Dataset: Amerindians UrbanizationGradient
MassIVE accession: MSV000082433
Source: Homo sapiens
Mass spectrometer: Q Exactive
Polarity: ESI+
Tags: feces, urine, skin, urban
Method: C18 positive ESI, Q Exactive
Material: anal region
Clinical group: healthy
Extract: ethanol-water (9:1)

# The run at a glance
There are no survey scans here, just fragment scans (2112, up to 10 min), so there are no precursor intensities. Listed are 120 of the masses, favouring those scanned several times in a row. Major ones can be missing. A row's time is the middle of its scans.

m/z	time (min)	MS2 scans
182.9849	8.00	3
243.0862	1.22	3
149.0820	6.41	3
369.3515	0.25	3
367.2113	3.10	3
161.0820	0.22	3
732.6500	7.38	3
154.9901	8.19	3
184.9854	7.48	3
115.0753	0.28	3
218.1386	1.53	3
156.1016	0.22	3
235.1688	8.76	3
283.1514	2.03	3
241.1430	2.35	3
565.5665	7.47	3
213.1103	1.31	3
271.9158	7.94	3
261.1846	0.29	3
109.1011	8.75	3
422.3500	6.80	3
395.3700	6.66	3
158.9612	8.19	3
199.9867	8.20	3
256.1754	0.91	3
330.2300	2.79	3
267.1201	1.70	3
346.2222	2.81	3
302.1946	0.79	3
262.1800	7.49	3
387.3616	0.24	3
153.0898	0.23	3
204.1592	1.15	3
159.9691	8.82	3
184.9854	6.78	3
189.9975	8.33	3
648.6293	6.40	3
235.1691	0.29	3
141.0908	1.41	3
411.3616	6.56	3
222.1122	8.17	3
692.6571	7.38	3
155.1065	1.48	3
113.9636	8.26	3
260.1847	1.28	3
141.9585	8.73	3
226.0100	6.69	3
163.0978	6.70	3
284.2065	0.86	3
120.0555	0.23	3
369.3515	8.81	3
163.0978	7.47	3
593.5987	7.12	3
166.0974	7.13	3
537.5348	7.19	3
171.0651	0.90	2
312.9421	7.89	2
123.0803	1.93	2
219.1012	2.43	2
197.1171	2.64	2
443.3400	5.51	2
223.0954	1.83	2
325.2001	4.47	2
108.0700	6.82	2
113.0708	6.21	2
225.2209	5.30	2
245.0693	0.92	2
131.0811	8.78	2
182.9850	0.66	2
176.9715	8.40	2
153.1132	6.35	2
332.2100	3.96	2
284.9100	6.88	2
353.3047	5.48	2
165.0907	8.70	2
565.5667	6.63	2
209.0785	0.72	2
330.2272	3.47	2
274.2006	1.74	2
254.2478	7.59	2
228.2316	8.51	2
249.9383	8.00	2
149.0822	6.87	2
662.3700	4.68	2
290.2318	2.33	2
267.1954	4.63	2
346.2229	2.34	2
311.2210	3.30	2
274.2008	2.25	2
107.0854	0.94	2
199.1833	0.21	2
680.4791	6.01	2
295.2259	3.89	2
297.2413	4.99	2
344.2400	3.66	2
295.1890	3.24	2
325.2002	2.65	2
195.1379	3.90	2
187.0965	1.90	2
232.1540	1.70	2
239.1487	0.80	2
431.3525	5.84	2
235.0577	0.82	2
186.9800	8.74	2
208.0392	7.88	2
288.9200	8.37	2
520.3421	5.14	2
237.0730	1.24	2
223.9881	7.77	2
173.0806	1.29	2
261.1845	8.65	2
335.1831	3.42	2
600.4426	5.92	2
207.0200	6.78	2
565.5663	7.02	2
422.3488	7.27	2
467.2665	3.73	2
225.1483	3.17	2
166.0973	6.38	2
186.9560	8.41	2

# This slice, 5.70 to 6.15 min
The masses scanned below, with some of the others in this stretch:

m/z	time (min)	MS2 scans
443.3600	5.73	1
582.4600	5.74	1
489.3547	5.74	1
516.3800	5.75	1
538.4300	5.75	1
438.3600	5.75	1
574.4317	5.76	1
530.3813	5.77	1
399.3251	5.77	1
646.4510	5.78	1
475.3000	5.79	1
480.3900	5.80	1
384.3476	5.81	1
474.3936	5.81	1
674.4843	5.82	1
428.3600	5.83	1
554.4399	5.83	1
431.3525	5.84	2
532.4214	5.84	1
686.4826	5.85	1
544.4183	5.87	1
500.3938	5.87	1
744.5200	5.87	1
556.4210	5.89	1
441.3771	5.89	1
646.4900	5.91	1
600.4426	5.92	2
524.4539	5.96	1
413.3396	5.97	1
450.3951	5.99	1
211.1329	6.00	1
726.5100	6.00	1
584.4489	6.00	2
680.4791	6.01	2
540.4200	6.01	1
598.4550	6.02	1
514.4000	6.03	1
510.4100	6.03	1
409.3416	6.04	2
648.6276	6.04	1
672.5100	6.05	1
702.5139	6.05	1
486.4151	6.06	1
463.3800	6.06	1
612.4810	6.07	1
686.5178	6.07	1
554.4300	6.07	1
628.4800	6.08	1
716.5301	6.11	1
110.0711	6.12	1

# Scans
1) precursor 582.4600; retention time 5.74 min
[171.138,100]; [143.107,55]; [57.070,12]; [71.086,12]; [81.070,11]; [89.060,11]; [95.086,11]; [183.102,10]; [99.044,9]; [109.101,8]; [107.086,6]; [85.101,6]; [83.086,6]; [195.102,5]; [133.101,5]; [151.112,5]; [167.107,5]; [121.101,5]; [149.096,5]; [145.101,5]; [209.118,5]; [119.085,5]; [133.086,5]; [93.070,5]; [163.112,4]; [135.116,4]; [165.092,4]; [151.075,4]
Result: Tentatively CCCCCCCCCCCCCCCC(=O)OCCOCCOCCOCCOCCOCCOCCO or a related isomer (C30H60O9, [M+NH4]+). A better scan would help confirm this.

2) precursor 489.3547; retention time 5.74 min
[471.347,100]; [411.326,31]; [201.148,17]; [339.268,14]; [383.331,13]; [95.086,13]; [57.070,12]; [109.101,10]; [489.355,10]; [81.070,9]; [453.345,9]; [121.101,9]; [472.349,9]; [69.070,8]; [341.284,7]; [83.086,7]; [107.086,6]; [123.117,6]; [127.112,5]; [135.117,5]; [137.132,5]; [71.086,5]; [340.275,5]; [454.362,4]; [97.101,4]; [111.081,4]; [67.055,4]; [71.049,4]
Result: Neutral losses: H2O to 471.347. Assigned ions: 471.347 C30H47O4+, 411.326 C28H43O2+, 383.331 C27H43O+, 339.268 C24H35O+, 201.148 C11H21O3+, 95.086 C7H11+. Tentative composition C30H49O5+.

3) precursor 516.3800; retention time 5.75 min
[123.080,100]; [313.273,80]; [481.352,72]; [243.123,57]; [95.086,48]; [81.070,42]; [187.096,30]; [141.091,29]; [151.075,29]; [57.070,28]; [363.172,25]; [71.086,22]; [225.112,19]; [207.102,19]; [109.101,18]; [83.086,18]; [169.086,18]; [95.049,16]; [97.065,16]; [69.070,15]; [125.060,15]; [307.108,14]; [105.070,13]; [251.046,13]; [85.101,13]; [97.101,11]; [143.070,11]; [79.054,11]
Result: Fragments with one fitting formula: 109.101 C8H13+, 95.086 C7H11+, 81.070 C6H9+, 71.086 C5H11+, 57.070 C4H9+.

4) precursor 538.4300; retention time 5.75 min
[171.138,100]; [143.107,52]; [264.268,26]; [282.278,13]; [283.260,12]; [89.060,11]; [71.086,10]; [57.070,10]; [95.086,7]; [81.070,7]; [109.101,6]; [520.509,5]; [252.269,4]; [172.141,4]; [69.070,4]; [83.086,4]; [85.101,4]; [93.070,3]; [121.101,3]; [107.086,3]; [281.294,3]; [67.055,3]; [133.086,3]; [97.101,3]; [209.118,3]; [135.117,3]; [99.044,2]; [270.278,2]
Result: Tentative composition C28H60NO8+. A better scan would help confirm this.

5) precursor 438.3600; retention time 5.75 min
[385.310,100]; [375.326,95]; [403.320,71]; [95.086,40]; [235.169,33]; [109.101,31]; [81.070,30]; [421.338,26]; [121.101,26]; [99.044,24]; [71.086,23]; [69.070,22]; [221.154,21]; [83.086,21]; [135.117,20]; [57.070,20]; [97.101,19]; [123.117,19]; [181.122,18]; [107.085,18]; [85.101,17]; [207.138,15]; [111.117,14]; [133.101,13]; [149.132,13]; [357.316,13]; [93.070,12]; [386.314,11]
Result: Ion C26H48NO4+, likely [M+NH4]+ of C26H44O4; structure open. A better scan would help confirm this.

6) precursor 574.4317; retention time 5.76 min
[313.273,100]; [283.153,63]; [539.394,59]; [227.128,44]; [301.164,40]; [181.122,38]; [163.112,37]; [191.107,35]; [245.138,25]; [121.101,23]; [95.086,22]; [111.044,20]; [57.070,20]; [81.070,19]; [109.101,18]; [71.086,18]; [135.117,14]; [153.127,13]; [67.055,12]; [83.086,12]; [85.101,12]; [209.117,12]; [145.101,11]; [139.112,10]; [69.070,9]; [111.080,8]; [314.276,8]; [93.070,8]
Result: Neutral losses: H2O + NH3 to 539.394. Assigned product ions: 313.273 C19H37O3+, 283.153 C15H23O5+. Tentative composition C31H60NO8+.

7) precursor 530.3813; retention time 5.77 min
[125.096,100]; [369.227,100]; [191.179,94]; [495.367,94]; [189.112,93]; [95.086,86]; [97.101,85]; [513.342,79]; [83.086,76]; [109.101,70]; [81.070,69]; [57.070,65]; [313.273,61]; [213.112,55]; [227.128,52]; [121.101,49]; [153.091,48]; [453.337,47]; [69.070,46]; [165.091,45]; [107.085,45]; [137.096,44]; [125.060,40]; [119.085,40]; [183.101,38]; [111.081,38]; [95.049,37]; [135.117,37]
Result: Ion C32H52NO5+, likely [M+NH4]+ of C32H48O5; structure open. A better scan would help confirm this.

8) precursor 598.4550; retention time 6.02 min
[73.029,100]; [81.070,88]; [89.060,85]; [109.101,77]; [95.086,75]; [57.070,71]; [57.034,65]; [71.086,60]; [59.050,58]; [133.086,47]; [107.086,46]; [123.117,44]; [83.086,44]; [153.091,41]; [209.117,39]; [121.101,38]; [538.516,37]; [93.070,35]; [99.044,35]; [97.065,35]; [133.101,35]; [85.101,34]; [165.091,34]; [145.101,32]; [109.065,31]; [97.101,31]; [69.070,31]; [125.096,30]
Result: Tentative composition C30H64NO10+. A better scan would help confirm this.

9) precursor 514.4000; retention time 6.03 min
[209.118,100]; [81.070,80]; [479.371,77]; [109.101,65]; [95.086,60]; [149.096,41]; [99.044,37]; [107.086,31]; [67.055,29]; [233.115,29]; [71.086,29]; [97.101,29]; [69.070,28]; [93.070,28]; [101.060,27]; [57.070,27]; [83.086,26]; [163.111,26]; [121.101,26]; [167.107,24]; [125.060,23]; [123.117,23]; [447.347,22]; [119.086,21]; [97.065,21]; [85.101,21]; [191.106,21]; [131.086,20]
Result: Fragments with one fitting formula: 109.101 C8H13+, 107.086 C8H11+, 95.086 C7H11+, 81.070 C6H9+, 67.055 C5H7+.

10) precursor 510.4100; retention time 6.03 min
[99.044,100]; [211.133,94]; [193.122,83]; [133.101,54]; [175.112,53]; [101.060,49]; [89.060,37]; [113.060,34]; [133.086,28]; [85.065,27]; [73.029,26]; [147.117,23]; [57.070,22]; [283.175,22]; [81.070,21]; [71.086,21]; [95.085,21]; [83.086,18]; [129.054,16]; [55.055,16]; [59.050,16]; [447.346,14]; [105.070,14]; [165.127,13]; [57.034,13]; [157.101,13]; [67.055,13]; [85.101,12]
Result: Fragments with one fitting formula: 147.117 C11H15+, 89.060 C4H9O2+, 81.070 C6H9+, 73.029 C3H5O2+, 57.070 C4H9+. Possible markers: 89.060 (polyethylene glycol unit).

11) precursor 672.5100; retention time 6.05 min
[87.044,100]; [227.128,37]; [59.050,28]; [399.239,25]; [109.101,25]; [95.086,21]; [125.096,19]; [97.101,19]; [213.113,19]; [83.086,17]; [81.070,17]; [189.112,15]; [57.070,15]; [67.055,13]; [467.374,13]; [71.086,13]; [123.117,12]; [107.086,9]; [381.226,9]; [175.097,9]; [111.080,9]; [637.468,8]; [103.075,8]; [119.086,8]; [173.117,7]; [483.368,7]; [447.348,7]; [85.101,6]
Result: Fragments with one fitting formula: 109.101 C8H13+, 97.101 C7H13+, 95.086 C7H11+, 87.044 C4H7O2+, 59.050 C3H7O+. Formula candidates: C41H71NO4P+ 0.18.

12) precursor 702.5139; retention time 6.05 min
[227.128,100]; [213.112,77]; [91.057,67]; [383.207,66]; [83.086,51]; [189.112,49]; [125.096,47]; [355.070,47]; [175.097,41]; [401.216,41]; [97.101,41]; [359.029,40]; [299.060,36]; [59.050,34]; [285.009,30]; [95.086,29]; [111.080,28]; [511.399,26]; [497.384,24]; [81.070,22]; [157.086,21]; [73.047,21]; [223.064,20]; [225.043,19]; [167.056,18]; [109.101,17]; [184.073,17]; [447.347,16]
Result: Peaks explained: 227.128 C12H19O4+, 213.112 C11H17O4+. Tentative composition C38H72NO10+.

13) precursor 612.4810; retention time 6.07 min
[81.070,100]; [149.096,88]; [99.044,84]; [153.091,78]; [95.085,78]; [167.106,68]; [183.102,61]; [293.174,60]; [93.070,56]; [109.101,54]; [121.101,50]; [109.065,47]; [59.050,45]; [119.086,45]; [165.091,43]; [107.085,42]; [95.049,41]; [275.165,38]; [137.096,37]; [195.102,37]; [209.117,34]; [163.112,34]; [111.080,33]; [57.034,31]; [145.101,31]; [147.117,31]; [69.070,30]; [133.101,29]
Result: Assigned ions: 167.106 C10H15O2+, 153.091 C9H13O2+, 149.096 C10H13O+, 99.044 C5H7O2+, 95.085 C7H11+, 81.070 C6H9+. Tentative composition C35H66NO7+.

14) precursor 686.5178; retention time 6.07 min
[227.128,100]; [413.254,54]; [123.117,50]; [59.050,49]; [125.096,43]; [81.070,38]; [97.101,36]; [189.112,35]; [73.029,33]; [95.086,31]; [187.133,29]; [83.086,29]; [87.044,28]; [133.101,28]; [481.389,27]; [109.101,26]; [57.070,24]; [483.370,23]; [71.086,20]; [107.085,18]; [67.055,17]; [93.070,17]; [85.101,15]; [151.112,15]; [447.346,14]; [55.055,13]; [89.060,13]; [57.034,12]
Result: Fragments: 413.254 C22H37O7+, 227.128 C12H19O4+, 123.117 C9H15+, 97.101 C7H13+, 81.070 C6H9+, 59.050 C3H7O+. Tentative composition C38H72NO9+.

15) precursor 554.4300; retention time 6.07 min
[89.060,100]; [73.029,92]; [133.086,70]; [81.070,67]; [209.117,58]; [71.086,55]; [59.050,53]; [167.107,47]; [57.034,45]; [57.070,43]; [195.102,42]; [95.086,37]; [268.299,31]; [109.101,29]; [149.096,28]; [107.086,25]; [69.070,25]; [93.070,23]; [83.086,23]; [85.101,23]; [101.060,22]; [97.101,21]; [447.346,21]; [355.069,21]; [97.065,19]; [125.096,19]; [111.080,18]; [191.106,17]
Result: Fragments with one fitting formula: 89.060 C4H9O2+, 81.070 C6H9+, 73.029 C3H5O2+, 71.086 C5H11+, 59.050 C3H7O+. Possible markers: 89.060 (polyethylene glycol unit).

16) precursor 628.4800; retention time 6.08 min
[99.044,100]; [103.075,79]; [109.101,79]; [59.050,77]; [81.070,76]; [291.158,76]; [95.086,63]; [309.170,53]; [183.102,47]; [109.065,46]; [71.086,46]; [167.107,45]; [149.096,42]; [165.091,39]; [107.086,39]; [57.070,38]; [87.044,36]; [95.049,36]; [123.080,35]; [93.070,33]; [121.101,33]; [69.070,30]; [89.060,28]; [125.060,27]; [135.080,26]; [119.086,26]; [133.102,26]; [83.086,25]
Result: Assigned ions: 109.101 C8H13+, 103.075 C5H11O2+, 99.044 C5H7O2+, 59.050 C3H7O+. Tentative composition C35H66NO8+.

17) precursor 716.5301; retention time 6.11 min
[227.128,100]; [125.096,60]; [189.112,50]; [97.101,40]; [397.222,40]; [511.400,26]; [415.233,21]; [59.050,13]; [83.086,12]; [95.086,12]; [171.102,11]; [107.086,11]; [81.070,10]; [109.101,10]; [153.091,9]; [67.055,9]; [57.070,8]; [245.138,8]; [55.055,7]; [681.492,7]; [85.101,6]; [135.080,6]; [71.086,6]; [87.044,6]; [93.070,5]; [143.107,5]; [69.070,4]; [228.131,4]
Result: Assigned product ions: 511.400 C30H55O6+, 415.233 C21H35O8+, 227.128 C12H19O4+, 189.112 C9H17O4+, 97.101 C7H13+, 59.050 C3H7O+. Tentative composition C39H74NO10+.

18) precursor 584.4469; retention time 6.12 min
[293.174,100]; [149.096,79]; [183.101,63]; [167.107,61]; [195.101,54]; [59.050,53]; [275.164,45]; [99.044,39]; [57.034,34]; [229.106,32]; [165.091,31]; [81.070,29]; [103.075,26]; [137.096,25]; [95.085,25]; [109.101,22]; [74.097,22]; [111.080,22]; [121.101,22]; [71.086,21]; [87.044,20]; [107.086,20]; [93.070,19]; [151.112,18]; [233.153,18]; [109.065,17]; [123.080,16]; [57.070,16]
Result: Assigned ions: 293.174 C17H25O4+, 183.101 C10H15O3+, 167.107 C10H15O2+, 149.096 C10H13O+. Tentative composition C33H62NO7+.

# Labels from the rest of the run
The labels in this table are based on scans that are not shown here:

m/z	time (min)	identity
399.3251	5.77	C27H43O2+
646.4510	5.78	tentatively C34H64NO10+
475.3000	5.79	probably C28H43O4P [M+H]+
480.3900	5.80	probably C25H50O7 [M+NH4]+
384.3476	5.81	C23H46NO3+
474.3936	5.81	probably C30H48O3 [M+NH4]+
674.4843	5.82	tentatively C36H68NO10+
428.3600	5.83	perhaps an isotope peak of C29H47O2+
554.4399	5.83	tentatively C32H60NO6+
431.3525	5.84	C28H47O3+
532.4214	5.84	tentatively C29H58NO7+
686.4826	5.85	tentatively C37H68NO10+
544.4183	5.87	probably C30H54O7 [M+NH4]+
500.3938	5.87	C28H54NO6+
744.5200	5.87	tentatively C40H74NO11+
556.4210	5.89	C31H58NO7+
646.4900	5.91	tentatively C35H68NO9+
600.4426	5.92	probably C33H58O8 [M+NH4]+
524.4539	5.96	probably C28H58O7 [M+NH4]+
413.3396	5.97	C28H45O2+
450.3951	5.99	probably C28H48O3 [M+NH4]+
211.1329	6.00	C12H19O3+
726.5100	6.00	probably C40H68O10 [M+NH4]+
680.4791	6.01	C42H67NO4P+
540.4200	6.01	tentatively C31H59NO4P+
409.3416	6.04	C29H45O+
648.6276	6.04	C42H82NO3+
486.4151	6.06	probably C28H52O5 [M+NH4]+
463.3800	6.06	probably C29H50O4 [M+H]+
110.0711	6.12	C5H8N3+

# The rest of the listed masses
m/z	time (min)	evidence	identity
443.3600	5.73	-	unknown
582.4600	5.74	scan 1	tentatively CCCCCCCCCCCCCCCC(=O)OCCOCCOCCOCCOCCOCCOCCO or an isomer, C30H60O9 [M+NH4]+, usually a lab contaminant
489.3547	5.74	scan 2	tentatively C30H49O5+
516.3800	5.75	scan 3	unknown
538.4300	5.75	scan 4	tentatively C28H60NO8+
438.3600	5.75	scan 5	probably C26H44O4 [M+NH4]+
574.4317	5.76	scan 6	tentatively C31H60NO8+
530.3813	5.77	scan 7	probably C32H48O5 [M+NH4]+
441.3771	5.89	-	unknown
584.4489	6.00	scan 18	tentatively C33H62NO7+
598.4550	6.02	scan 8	tentatively C30H64NO10+
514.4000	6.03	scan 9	unknown
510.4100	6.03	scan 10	unknown
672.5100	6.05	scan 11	unknown
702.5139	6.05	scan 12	tentatively C38H72NO10+
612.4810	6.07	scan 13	tentatively C35H66NO7+
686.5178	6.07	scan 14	tentatively C38H72NO9+
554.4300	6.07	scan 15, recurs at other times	unknown (perhaps background, or a peak's tail)
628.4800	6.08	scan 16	tentatively C35H66NO8+
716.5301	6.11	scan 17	tentatively C39H74NO10+